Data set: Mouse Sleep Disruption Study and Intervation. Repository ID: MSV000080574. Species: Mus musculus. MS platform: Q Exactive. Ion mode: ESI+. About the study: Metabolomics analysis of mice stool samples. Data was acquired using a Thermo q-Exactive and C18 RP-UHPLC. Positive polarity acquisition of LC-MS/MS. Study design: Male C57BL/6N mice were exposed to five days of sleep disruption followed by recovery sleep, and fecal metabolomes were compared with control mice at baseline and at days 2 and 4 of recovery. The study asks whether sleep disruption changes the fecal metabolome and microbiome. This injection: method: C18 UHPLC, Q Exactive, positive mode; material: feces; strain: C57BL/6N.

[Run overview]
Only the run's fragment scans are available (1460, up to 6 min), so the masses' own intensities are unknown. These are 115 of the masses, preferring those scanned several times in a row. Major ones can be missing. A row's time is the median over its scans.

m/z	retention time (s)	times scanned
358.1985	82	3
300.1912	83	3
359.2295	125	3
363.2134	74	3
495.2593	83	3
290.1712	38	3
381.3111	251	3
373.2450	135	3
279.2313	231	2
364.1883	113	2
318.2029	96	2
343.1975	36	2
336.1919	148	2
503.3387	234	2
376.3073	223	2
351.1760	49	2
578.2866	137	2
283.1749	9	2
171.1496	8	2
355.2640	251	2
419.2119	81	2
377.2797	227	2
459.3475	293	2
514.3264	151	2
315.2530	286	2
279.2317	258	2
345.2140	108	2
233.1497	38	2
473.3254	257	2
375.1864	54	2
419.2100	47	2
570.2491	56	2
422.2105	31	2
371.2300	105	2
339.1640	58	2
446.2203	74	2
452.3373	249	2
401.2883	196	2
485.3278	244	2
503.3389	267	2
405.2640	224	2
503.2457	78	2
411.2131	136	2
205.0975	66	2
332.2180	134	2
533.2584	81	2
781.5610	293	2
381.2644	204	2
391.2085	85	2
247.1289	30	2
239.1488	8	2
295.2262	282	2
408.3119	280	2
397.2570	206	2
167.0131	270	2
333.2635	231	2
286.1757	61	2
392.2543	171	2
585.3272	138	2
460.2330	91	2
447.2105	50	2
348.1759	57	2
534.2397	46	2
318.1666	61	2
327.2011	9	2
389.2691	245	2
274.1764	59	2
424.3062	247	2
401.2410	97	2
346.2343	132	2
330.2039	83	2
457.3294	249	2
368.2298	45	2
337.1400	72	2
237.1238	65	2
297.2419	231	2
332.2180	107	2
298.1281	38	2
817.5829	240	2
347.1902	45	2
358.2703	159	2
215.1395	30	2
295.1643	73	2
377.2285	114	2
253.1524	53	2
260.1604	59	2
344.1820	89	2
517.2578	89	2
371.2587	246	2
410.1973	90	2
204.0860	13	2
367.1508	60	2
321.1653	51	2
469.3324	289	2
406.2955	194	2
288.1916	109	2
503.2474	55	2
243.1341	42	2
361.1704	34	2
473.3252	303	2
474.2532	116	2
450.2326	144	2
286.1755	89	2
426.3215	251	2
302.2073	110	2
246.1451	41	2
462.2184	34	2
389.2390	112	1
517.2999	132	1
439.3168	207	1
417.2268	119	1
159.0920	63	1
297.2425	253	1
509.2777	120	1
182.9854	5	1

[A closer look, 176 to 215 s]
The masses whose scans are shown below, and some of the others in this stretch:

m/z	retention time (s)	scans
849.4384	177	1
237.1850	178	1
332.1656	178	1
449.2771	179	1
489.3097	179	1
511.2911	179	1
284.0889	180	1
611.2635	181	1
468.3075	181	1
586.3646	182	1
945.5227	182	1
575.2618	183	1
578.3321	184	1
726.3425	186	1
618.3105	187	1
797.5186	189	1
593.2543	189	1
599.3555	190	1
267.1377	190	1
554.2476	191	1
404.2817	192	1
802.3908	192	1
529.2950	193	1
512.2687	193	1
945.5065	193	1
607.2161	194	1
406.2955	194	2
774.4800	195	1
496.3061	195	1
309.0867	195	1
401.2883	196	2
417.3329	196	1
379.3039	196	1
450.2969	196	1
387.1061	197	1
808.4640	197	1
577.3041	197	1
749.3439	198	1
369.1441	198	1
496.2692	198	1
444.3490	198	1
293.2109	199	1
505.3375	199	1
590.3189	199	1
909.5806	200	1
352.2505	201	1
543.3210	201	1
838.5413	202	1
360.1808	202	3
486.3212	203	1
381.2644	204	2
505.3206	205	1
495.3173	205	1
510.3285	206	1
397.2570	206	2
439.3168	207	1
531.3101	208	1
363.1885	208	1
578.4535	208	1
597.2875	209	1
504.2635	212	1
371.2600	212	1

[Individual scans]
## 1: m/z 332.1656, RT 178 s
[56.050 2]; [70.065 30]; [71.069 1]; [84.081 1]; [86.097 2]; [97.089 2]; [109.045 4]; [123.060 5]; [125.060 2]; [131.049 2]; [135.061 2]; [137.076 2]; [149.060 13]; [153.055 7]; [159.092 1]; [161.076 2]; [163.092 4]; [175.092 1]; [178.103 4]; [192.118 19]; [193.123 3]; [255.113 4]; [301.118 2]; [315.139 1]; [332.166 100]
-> [M+H]+ of C19H22FNO3; best candidate, uncertain: COc1cc(OCC2CNCCC2c2ccc(F)cc2)ccc1O. Class: Piperidines.
Peaks:
- m/z 332.166 C19H23FNO3+ (precursor)
- m/z 315.139 C19H20FO3+ (NH3 lost)
- m/z 192.118 C12H15FN+
- m/z 178.103 C11H13FN+
- m/z 175.092 C12H12F+
- m/z 163.092 C11H12F+
- m/z 161.076 C11H10F+
- m/z 153.055 C8H9O3+
- m/z 149.060 C9H9O2+
- m/z 137.076 C9H10F+
- m/z 135.061 C9H8F+
- m/z 131.049 C9H7O+
- m/z 125.060 C7H9O2+
- m/z 123.060 C8H8F+
- m/z 109.045 C7H6F+
- m/z 86.097 C5H12N+
- m/z 84.081 C5H10N+
- m/z 70.065 C4H8N+
- m/z 56.050 C3H6N+
Chance of each structure for C19H22FNO3 [M+H]+:
- COc1cc(OCC2CNCCC2c2ccc(F)cc2)ccc1O (0.64)
- COc1ccc(OCC2CNCCC2c2ccc(F)cc2)cc1O (0.07)
- something else (0.29)

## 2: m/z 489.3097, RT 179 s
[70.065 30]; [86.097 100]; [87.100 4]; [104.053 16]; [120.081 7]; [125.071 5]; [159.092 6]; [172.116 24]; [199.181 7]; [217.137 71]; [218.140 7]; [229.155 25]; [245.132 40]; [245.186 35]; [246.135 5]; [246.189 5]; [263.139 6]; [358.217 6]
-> Likely formula C26H40N4O5 ([M+H]+, ion C26H41N4O5+). This scan alone may not settle the call.
Peaks:
- m/z 358.217 C25H28NO+
- m/z 263.139 C14H19N2O3+
- m/z 245.186 C12H25N2O3+
- m/z 245.132 C19H17+
- m/z 229.155 C11H21N2O3+
- m/z 199.181 C11H23N2O+
- m/z 159.092 C10H11N2+
- m/z 125.071 C6H9N2O+
- m/z 86.097 C5H12N+
- m/z 70.065 C4H8N+

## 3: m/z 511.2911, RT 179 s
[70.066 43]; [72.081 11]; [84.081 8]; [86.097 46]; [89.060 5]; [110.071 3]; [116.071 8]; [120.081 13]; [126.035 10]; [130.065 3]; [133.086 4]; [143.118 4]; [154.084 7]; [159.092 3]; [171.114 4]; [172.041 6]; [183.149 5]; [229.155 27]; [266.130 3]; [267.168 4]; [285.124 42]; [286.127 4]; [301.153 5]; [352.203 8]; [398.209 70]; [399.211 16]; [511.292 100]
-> Comes out with scan 2, and together they fit one molecule, C26H40N4O5, as [M+H]+ there and [M+Na]+ here. That would make the ion C26H40N4NaO5+.
Peaks:
- m/z 511.292 C26H40N4NaO5+ (precursor)
- m/z 301.153 C15H22N2NaO3+
- m/z 285.124 C16H17N2O3+
- m/z 266.130 C16H16N3O+
- m/z 229.155 C11H21N2O3+
- m/z 183.149 C10H19N2O+
- m/z 171.114 C8H15N2O2+
- m/z 159.092 C10H11N2+
- m/z 154.084 C6H13NNaO2+
- m/z 143.118 C7H15N2O+
- m/z 130.065 C9H8N+
- m/z 116.071 C5H10NO2+
- m/z 110.071 C5H8N3+
- m/z 86.097 C5H12N+
- m/z 84.081 C5H10N+
- m/z 72.081 C4H10N+
- m/z 70.066 C4H8N+

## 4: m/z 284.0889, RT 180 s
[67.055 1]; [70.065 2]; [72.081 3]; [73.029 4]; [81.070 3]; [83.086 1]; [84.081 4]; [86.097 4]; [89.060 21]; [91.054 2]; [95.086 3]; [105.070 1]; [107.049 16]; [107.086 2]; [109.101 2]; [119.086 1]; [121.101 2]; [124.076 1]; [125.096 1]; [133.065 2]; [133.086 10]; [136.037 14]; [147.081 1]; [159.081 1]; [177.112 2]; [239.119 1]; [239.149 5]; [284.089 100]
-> Best ion formula, uncertain: C14H15NNaO4+.
Peaks:
- m/z 284.089 C14H15NNaO4+ (precursor)
- m/z 159.081 C11H11O+
- m/z 147.081 C10H11O+
- m/z 136.037 C5H7NNaO2+
- m/z 133.065 C9H9O+
- m/z 125.096 C8H13O+
- m/z 124.076 C7H10NO+
- m/z 121.101 C9H13+
- m/z 119.086 C9H11+
- m/z 109.101 C8H13+
- m/z 107.086 C8H11+
- m/z 107.049 C7H7O+
- m/z 105.070 C8H9+
- m/z 95.086 C7H11+
- m/z 91.054 C7H7+
- m/z 84.081 C5H10N+
- m/z 83.086 C6H11+
- m/z 81.070 C6H9+
- m/z 73.029 C3H5O2+
- m/z 72.081 C4H10N+
- m/z 70.065 C4H8N+
- m/z 67.055 C5H7+
Chance of each structure for C14H15NO4 [M+Na]+:
- O=C(CCc1ccc(O)cc1)N1CCC2OC2C1=O (in silico) (0.12)
- something else (0.88)

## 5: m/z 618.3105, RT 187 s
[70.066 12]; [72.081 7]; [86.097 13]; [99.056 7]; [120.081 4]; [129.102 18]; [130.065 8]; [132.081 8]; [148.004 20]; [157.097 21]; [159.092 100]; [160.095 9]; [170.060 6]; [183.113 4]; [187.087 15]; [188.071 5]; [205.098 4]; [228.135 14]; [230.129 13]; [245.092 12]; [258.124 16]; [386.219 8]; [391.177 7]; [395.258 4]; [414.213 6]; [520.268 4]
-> Fragments with one fitting formula: 159.092 C10H11N2+, 132.081 C9H10N+, 130.065 C9H8N+, 99.056 C4H7N2O+, 86.097 C5H12N+, 72.081 C4H10N+, 70.066 C4H8N+. Commonly read as 159.092 (tryptophan immonium), though other structures fit.

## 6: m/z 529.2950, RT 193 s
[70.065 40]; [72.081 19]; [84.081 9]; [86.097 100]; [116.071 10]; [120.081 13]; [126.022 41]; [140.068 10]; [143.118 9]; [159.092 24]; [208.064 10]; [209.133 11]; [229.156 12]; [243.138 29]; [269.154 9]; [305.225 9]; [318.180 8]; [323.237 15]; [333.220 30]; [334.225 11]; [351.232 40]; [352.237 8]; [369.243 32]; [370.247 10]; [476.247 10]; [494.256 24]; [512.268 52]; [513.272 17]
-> Best ion formula, uncertain: C26H45N2O7S+. Class: Steroids and steroid derivatives.
Peaks:
- m/z 512.268 C26H42NO7S+ (NH3 lost)
- m/z 494.256 C26H40NO6S+ (H2O + NH3 lost)
- m/z 476.247 C26H38NO5S+ (2 H2O + NH3 lost)
- m/z 305.225 C15H33N2O2S+
- m/z 243.138 C16H19O2+
- m/z 229.156 C11H21N2O3+
- m/z 208.064 C7H14NO4S+
- m/z 159.092 C10H11N2+
- m/z 143.118 C7H15N2O+
- m/z 126.022 C2H8NO3S+
- m/z 116.071 C5H10NO2+
- m/z 86.097 C5H12N+
- m/z 84.081 C5H10N+
- m/z 72.081 C4H10N+
- m/z 70.065 C4H8N+

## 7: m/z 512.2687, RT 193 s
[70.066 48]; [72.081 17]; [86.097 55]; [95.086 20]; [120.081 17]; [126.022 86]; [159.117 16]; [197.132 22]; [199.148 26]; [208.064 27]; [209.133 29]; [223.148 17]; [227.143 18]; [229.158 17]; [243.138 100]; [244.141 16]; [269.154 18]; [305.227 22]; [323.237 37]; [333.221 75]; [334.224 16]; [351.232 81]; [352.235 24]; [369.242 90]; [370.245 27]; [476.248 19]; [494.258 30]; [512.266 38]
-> Best ion formula, uncertain: C26H42NO7S+. Class: Steroids and steroid derivatives.
Peaks:
- m/z 512.266 C26H42NO7S+ (precursor)
- m/z 494.258 C26H40NO6S+ (H2O lost)
- m/z 476.248 C26H38NO5S+ (2 H2O lost)
- m/z 369.242 C24H33O3+
- m/z 351.232 C24H31O2+
- m/z 333.221 C24H29O+
- m/z 323.237 C23H31O+
- m/z 305.227 C23H29+
- m/z 269.154 C18H21O2+
- m/z 243.138 C16H19O2+
- m/z 227.143 C16H19O+
- m/z 223.148 C17H19+
- m/z 209.133 C16H17+
- m/z 208.064 C7H14NO4S+
- m/z 199.148 C15H19+
- m/z 197.132 C15H17+
- m/z 159.117 C12H15+
- m/z 126.022 C2H8NO3S+
- m/z 95.086 C7H11+
- m/z 86.097 C5H12N+
- m/z 72.081 C4H10N+
- m/z 70.066 C4H8N+

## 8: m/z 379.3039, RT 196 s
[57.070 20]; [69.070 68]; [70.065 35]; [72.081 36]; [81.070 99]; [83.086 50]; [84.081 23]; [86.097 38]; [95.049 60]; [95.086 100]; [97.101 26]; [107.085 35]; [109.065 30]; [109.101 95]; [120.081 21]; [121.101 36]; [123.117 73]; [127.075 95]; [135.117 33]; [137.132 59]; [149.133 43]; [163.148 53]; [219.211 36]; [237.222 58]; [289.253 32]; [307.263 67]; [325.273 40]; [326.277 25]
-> Best ion formula, uncertain: C23H40NO3+. What was isolated is the M+1 isotope of that ion.

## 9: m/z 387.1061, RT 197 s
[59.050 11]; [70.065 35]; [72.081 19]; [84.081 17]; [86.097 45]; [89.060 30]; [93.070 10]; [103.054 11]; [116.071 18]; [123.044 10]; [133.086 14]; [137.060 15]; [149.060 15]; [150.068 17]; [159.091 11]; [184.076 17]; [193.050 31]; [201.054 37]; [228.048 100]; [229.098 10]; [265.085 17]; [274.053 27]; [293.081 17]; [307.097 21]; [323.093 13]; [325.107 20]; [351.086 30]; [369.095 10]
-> Neutral losses: 2 H2O to 351.086. Fragments with one fitting formula: 159.091 C10H11N2+, 133.086 C6H13O3+, 116.071 C5H10NO2+, 103.054 C8H7+, 93.070 C7H9+, 89.060 C4H9O2+, 86.097 C5H12N+, 84.081 C5H10N+, 72.081 C4H10N+, 70.065 C4H8N+, 59.050 C3H7O+. Commonly read as 89.060 (polyethylene glycol unit), 86.097 (leucine or isoleucine immonium), 84.081 (lysine or pipecolate immonium), though other structures fit. Ranked ion formulas (unconfirmed): C12H23N2O10S+ 0.09.

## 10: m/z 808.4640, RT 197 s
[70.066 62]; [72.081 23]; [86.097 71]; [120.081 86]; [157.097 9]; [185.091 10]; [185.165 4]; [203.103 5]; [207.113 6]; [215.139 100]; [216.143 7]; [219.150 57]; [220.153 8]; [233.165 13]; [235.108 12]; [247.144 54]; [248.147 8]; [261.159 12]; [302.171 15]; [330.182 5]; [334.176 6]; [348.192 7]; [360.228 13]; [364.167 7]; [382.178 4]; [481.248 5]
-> Best ion formula, uncertain: C42H62N7O9+.
Peaks:
- m/z 481.248 C31H33N2O3+
- m/z 364.167 C21H22N3O3+
- m/z 360.228 C20H30N3O3+
- m/z 334.176 C17H24N3O4+
- m/z 330.182 C18H24N3O3+
- m/z 302.171 C13H24N3O5+
- m/z 261.159 C15H21N2O2+
- m/z 247.144 C14H19N2O2+
- m/z 235.108 C12H15N2O3+
- m/z 233.165 C14H21N2O+
- m/z 219.150 C13H19N2O+
- m/z 215.139 C10H19N2O3+
- m/z 207.113 C11H15N2O2+
- m/z 203.103 C8H15N2O4+
- m/z 185.165 C10H21N2O+
- m/z 185.091 C8H13N2O3+
- m/z 157.097 C7H13N2O2+
- m/z 86.097 C5H12N+
- m/z 72.081 C4H10N+
- m/z 70.066 C4H8N+

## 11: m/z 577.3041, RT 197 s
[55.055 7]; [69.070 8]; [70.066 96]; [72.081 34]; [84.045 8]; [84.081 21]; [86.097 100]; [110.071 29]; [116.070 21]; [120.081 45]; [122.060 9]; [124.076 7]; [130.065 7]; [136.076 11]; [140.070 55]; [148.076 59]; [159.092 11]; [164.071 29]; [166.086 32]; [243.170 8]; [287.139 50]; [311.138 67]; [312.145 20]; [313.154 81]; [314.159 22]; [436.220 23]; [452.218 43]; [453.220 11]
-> Best ion formula, uncertain: C32H41N4O6+.
Peaks:
- m/z 452.218 C25H30N3O5+
- m/z 313.154 C18H21N2O3+
- m/z 312.145 C15H22NO6+
- m/z 311.138 C18H19N2O3+
- m/z 287.139 C16H19N2O3+
- m/z 243.170 C12H23N2O3+
- m/z 166.086 C9H12NO2+
- m/z 164.071 C9H10NO2+
- m/z 159.092 C10H11N2+
- m/z 148.076 C9H10NO+
- m/z 140.070 C7H10NO2+
- m/z 136.076 C8H10NO+
- m/z 130.065 C9H8N+
- m/z 124.076 C7H10NO+
- m/z 122.060 C7H8NO+
- m/z 116.070 C5H10NO2+
- m/z 110.071 C5H8N3+
- m/z 86.097 C5H12N+
- m/z 84.081 C5H10N+
- m/z 84.045 C4H6NO+
- m/z 72.081 C4H10N+
- m/z 70.066 C4H8N+
- m/z 69.070 C5H9+
- m/z 55.055 C4H7+

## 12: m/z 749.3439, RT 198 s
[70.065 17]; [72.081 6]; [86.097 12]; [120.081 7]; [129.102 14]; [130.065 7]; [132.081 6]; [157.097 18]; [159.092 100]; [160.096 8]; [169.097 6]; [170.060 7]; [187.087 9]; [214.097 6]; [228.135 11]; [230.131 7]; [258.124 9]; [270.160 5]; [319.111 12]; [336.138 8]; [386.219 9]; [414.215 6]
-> Tentatively CSCCC(NC(=O)C(Cc1c[nH]c2ccccc12)NC(=O)C(Cc1c[nH]c2ccccc12)NC(=O)C(C)NC(=O)C(NC(=O)CN)C(C)C)C(=O)O or a related isomer (C37H48N8O7S, [M+H]+). Class: Polypeptides.
Peaks:
- m/z 228.135 C10H18N3O3+
- m/z 187.087 C11H11N2O+
- m/z 159.092 C10H11N2+
- m/z 157.097 C7H13N2O2+
- m/z 132.081 C9H10N+
- m/z 130.065 C9H8N+
- m/z 129.102 C6H13N2O+
- m/z 86.097 C5H12N+
- m/z 72.081 C4H10N+
- m/z 70.065 C4H8N+
Chance of each structure for C37H48N8O7S [M+H]+:
- CSCCC(NC(=O)C(Cc1c[nH]c2ccccc12)NC(=O)C(Cc1c[nH]c2ccccc12)NC(=O)C(C)NC(=O)C(NC(=O)CN)C(C)C)C(=O)O (0.25)
- something else (0.75)

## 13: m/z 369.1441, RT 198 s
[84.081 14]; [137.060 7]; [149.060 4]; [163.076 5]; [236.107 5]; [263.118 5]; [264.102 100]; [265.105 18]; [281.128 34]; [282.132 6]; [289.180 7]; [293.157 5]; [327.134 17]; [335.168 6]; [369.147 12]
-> Likely formula C20H20N2O5 ([M+H]+, ion C20H21N2O5+).
Peaks:
- m/z 369.147 C20H21N2O5+ (precursor)
- m/z 327.134 C18H19N2O4+ (C2H2O lost)
- m/z 281.128 C17H17N2O2+ (C3H4O3 lost)
- m/z 264.102 C17H14NO2+
- m/z 263.118 C17H15N2O+
- m/z 236.107 C16H14NO+
- m/z 163.076 C10H11O2+
- m/z 149.060 C9H9O2+
- m/z 137.060 C8H9O2+
- m/z 84.081 C5H10N+
Chance of each structure for C20H20N2O5 [M+H]+:
- CC(=O)NC(CCCCN1C(=O)c2cccc3cccc(c23)C1=O)C(=O)O (in silico) (0.15)
- something else (0.85)

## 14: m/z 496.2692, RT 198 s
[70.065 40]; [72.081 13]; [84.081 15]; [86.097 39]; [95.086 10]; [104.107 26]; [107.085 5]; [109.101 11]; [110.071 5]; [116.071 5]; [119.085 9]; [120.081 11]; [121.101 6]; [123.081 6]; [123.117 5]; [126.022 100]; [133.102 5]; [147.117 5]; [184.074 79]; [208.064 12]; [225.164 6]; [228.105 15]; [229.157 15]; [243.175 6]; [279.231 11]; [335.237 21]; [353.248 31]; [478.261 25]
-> Neutral losses: H2O to 478.261. Fragments with one fitting formula: 147.117 C11H15+, 123.081 C8H11O+, 121.101 C9H13+, 119.085 C9H11+, 110.071 C5H8N3+, 109.101 C8H13+, 104.107 C5H14NO+, 95.086 C7H11+, 86.097 C5H12N+, 84.081 C5H10N+, 72.081 C4H10N+, 70.065 C4H8N+. Commonly read as 104.107 (choline), 84.081 (lysine or pipecolate immonium), 70.065 (proline immonium), though other structures fit. Ranked ion formulas (unconfirmed): C21H42N3O8S+ 0.49.

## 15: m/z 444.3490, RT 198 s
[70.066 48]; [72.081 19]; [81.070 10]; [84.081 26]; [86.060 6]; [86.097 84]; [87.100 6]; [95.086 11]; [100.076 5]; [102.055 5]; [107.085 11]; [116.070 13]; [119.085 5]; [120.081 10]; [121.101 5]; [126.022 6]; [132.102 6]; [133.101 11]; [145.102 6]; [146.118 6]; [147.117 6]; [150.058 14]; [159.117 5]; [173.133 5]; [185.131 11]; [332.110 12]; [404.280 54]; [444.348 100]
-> Best ion formula, uncertain: C28H46NO3+.
Peaks:
- m/z 444.348 C28H46NO3+ (precursor)
- m/z 173.133 C13H17+
- m/z 159.117 C12H15+
- m/z 147.117 C11H15+
- m/z 146.118 C7H16NO2+
- m/z 145.102 C11H13+
- m/z 133.101 C10H13+
- m/z 132.102 C6H14NO2+
- m/z 121.101 C9H13+
- m/z 119.085 C9H11+
- m/z 116.070 C5H10NO2+
- m/z 107.085 C8H11+
- m/z 102.055 C4H8NO2+
- m/z 100.076 C5H10NO+
- m/z 95.086 C7H11+
- m/z 86.097 C5H12N+
- m/z 86.060 C4H8NO+
- m/z 84.081 C5H10N+
- m/z 81.070 C6H9+
- m/z 72.081 C4H10N+
- m/z 70.066 C4H8N+

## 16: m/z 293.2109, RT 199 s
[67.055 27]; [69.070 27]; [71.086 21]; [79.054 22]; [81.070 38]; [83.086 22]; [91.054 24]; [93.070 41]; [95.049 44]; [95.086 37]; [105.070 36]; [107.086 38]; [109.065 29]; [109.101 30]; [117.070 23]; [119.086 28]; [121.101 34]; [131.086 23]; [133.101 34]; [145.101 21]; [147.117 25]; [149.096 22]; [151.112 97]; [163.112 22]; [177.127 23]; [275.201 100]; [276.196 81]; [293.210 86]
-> Neutral losses: H2O to 275.201. Fragments with one fitting formula: 149.096 C10H13O+, 147.117 C11H15+, 145.101 C11H13+, 133.101 C10H13+, 131.086 C10H11+, 121.101 C9H13+, 119.086 C9H11+, 117.070 C9H9+, 109.101 C8H13+, 107.086 C8H11+, 105.070 C8H9+, 95.086 C7H11+, 93.070 C7H9+, 91.054 C7H7+, 83.086 C6H11+, 81.070 C6H9+, 79.054 C6H7+, 71.086 C5H11+, 69.070 C5H9+, 67.055 C5H7+. Commonly read as 91.054 (benzyl or tropylium), though other structures fit.

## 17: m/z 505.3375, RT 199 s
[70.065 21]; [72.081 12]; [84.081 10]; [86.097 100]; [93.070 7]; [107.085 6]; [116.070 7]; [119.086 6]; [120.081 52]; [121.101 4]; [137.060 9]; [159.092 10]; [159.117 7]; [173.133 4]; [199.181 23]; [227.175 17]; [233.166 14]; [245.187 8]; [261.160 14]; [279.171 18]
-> Likely formula C27H44N4O5 ([M+H]+, ion C27H45N4O5+). Class: Polypeptides.
Peaks:
- m/z 279.171 C15H23N2O3+
- m/z 261.160 C15H21N2O2+
- m/z 245.187 C12H25N2O3+
- m/z 233.166 C14H21N2O+
- m/z 227.175 C12H23N2O2+
- m/z 199.181 C11H23N2O+
- m/z 173.133 C13H17+
- m/z 159.117 C12H15+
- m/z 159.092 C10H11N2+
- m/z 137.060 C8H9O2+
- m/z 121.101 C9H13+
- m/z 119.086 C9H11+
- m/z 116.070 C5H10NO2+
- m/z 107.085 C8H11+
- m/z 93.070 C7H9+
- m/z 86.097 C5H12N+
- m/z 84.081 C5H10N+
- m/z 72.081 C4H10N+
- m/z 70.065 C4H8N+
Chance of each structure for C27H44N4O5 [M+H]+:
- CC(C)CC(N)C(=O)NC(CC(C)C)C(=O)NC(Cc1ccccc1)C(=O)NC(CC(C)C)C(=O)O (0.14)
- something else (0.86)

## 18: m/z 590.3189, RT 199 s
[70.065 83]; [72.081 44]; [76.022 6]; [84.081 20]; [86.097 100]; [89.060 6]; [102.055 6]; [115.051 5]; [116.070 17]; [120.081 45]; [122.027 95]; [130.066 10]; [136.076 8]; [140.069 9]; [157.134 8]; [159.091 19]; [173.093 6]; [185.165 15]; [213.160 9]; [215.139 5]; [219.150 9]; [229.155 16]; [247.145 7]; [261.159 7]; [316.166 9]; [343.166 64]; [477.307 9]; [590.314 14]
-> Best ion formula, uncertain: C34H44N3O6+. This scan alone may not settle the call.
Peaks:
- m/z 343.166 C19H23N2O4+
- m/z 316.166 C17H22N3O3+
- m/z 261.159 C15H21N2O2+
- m/z 247.145 C14H19N2O2+
- m/z 229.155 C11H21N2O3+
- m/z 219.150 C13H19N2O+
- m/z 215.139 C10H19N2O3+
- m/z 213.160 C11H21N2O2+
- m/z 185.165 C10H21N2O+
- m/z 173.093 C7H13N2O3+
- m/z 159.091 C10H11N2+
- m/z 157.134 C8H17N2O+
- m/z 136.076 C8H10NO+
- m/z 130.066 C9H8N+
- m/z 116.070 C5H10NO2+
- m/z 115.051 C4H7N2O2+
- m/z 102.055 C4H8NO2+
- m/z 86.097 C5H12N+
- m/z 84.081 C5H10N+
- m/z 72.081 C4H10N+
- m/z 70.065 C4H8N+
Chance of each structure for C34H43N3O6 [M+H]+:
- O=C(CCc1ccc(O)cc1)NCCCCN(CCCNC(=O)CCc1ccc(O)cc1)C(=O)CCc1ccc(O)cc1 (in silico) (0.12)
- something else (0.88)

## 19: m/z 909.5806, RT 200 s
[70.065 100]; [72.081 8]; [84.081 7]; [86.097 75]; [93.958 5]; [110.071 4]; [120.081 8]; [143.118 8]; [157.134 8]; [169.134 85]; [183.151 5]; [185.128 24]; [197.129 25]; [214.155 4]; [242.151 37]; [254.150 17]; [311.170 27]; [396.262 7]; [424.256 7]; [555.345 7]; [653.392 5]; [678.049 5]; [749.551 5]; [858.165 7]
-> Fragments with one fitting formula: 143.118 C7H15N2O+, 86.097 C5H12N+, 84.081 C5H10N+, 72.081 C4H10N+, 70.065 C4H8N+. Commonly read as 86.097 (leucine or isoleucine immonium), 70.065 (proline immonium), though other structures fit.

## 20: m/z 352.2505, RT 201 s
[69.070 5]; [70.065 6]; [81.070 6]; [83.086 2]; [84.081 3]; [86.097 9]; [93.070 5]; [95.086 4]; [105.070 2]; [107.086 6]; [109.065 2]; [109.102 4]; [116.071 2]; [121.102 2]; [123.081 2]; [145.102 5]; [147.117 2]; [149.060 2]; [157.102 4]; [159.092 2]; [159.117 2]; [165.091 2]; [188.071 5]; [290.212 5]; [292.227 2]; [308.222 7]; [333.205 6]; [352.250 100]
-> Best ion formula, uncertain: C20H34NO4+.
Peaks:
- m/z 352.250 C20H34NO4+ (precursor)
- m/z 308.222 C18H30NO3+ (C2H4O lost)
- m/z 292.227 C18H30NO2+ (C2H4O2 lost)
- m/z 290.212 C18H28NO2+ (C2H6O2 lost)
- m/z 188.071 C11H10NO2+
- m/z 165.091 C10H13O2+
- m/z 159.117 C12H15+
- m/z 157.102 C12H13+
- m/z 149.060 C9H9O2+
- m/z 147.117 C11H15+
- m/z 145.102 C11H13+
- m/z 123.081 C8H11O+
- m/z 121.102 C9H13+
- m/z 116.071 C5H10NO2+
- m/z 109.102 C8H13+
- m/z 109.065 C7H9O+
- m/z 107.086 C8H11+
- m/z 105.070 C8H9+
- m/z 95.086 C7H11+
- m/z 93.070 C7H9+
- m/z 86.097 C5H12N+
- m/z 84.081 C5H10N+
- m/z 83.086 C6H11+
- m/z 81.070 C6H9+
- m/z 70.065 C4H8N+
- m/z 69.070 C5H9+

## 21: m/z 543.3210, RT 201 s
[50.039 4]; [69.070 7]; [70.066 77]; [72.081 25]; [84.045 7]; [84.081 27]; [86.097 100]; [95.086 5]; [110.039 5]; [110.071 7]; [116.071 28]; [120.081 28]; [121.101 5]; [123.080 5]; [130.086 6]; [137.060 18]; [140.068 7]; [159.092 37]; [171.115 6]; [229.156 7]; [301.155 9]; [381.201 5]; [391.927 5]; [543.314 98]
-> Fragments with one fitting formula: 159.092 C10H11N2+, 116.071 C5H10NO2+, 86.097 C5H12N+, 84.081 C5H10N+, 84.045 C4H6NO+, 72.081 C4H10N+, 70.066 C4H8N+, 69.070 C5H9+. Commonly read as 159.092 (tryptophan immonium), 86.097 (leucine or isoleucine immonium), 84.081 (lysine or pipecolate immonium), though other structures fit. Ranked ion formulas (unconfirmed): C34H43N2O4+ 0.26.

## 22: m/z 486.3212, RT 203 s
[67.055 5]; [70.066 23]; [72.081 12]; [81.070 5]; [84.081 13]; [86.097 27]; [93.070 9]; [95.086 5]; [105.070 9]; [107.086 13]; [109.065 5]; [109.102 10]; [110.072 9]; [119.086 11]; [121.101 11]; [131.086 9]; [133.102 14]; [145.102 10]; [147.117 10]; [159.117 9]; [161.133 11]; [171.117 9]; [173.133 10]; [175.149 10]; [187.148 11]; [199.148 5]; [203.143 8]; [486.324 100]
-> Ranked ion formulas (unconfirmed): C29H44NO5+ 0.86. If C29H44NO5+: assigned ions: 203.143 C14H19O+, 199.148 C15H19+, 187.148 C14H19+, 175.149 C13H19+, 173.133 C13H17+, 171.117 C13H15+, 161.133 C12H17+, 159.117 C12H15+, 147.117 C11H15+, 145.102 C11H13+, 133.102 C10H13+, 131.086 C10H11+, 121.101 C9H13+, 119.086 C9H11+, 109.102 C8H13+, 109.065 C7H9O+, 107.086 C8H11+, 105.070 C8H9+, 95.086 C7H11+, 93.070 C7H9+, 86.097 C5H12N+, 84.081 C5H10N+, 81.070 C6H9+, 72.081 C4H10N+, 70.066 C4H8N+, 67.055 C5H7+.

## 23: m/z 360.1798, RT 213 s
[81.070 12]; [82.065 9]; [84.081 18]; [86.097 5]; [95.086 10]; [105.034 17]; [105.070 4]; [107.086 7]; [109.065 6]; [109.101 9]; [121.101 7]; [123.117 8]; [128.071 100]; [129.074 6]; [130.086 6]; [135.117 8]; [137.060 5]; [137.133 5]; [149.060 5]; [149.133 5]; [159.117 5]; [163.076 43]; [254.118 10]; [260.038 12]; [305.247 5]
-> Composition C20H26NO5+; not identified further. Class: Benzene and substituted derivatives. This scan alone may not settle the call.
Peaks:
- m/z 254.118 C16H16NO2+
- m/z 163.076 C10H11O2+
- m/z 159.117 C12H15+
- m/z 149.133 C11H17+
- m/z 149.060 C9H9O2+
- m/z 137.133 C10H17+
- m/z 137.060 C8H9O2+
- m/z 135.117 C10H15+
- m/z 123.117 C9H15+
- m/z 121.101 C9H13+
- m/z 109.101 C8H13+
- m/z 109.065 C7H9O+
- m/z 107.086 C8H11+
- m/z 105.070 C8H9+
- m/z 105.034 C7H5O+
- m/z 95.086 C7H11+
- m/z 81.070 C6H9+

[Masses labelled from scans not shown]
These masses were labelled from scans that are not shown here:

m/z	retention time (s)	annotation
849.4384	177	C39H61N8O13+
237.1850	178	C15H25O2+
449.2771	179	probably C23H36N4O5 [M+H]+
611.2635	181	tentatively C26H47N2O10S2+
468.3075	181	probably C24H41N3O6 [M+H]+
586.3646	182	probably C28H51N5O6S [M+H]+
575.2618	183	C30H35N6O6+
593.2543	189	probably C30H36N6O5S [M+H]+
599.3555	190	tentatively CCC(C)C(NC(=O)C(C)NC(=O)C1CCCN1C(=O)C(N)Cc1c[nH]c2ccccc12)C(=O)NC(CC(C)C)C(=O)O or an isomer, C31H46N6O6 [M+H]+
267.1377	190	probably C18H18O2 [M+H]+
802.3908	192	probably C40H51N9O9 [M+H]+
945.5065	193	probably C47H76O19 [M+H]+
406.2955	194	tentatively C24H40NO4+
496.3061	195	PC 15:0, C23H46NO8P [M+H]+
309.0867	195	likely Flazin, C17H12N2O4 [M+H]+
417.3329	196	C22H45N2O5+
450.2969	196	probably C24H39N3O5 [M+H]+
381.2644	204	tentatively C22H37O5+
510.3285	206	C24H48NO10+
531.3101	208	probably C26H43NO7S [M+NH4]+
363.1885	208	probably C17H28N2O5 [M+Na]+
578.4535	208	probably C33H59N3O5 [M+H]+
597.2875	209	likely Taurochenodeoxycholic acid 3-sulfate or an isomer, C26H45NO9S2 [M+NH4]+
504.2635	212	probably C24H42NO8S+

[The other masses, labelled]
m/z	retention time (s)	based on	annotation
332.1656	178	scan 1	tentatively COc1cc(OCC2CNCCC2c2ccc(F)cc2)ccc1O, C19H22FNO3 [M+H]+
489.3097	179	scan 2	probably C26H40N4O5 [M+H]+
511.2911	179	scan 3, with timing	probably [M+Na]+ of the molecule that gives 489.3097 (C26H40N4O5)
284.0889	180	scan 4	tentatively C14H15NNaO4+
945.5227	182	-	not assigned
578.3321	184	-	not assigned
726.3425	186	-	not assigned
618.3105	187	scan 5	not assigned
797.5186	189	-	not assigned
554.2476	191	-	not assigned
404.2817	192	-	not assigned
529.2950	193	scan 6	tentatively C26H45N2O7S+
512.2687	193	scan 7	tentatively C26H42NO7S+
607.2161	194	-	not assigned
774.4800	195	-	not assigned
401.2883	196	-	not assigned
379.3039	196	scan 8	perhaps an isotope peak of C23H40NO3+
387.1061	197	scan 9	not assigned
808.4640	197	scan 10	tentatively C42H62N7O9+
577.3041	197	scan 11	tentatively C32H41N4O6+
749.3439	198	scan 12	tentatively CSCCC(NC(=O)C(Cc1c[nH]c2ccccc12)NC(=O)C(Cc1c[nH]c2ccccc12)NC(=O)C(C)NC(=O)C(NC(=O)CN)C(C)C)C(=O)O or an isomer, C37H48N8O7S [M+H]+
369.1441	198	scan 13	probably C20H20N2O5 [M+H]+
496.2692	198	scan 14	not assigned
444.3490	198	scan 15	tentatively C28H46NO3+
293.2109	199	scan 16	not assigned
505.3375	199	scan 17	probably C27H44N4O5 [M+H]+
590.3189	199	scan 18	tentatively C34H44N3O6+
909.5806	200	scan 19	not assigned
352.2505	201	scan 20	tentatively C20H34NO4+
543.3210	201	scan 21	not assigned
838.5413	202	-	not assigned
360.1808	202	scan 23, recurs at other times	probably C20H26NO5+ (perhaps background, or a peak's tail)
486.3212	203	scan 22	not assigned
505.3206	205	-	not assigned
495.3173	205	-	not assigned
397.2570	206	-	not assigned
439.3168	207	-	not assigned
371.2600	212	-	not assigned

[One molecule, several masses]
- At 179 s, 2 masses probably come from one molecule, C26H40N4O5: 489.3097 [M+H]+ and 511.2911 [M+Na]+.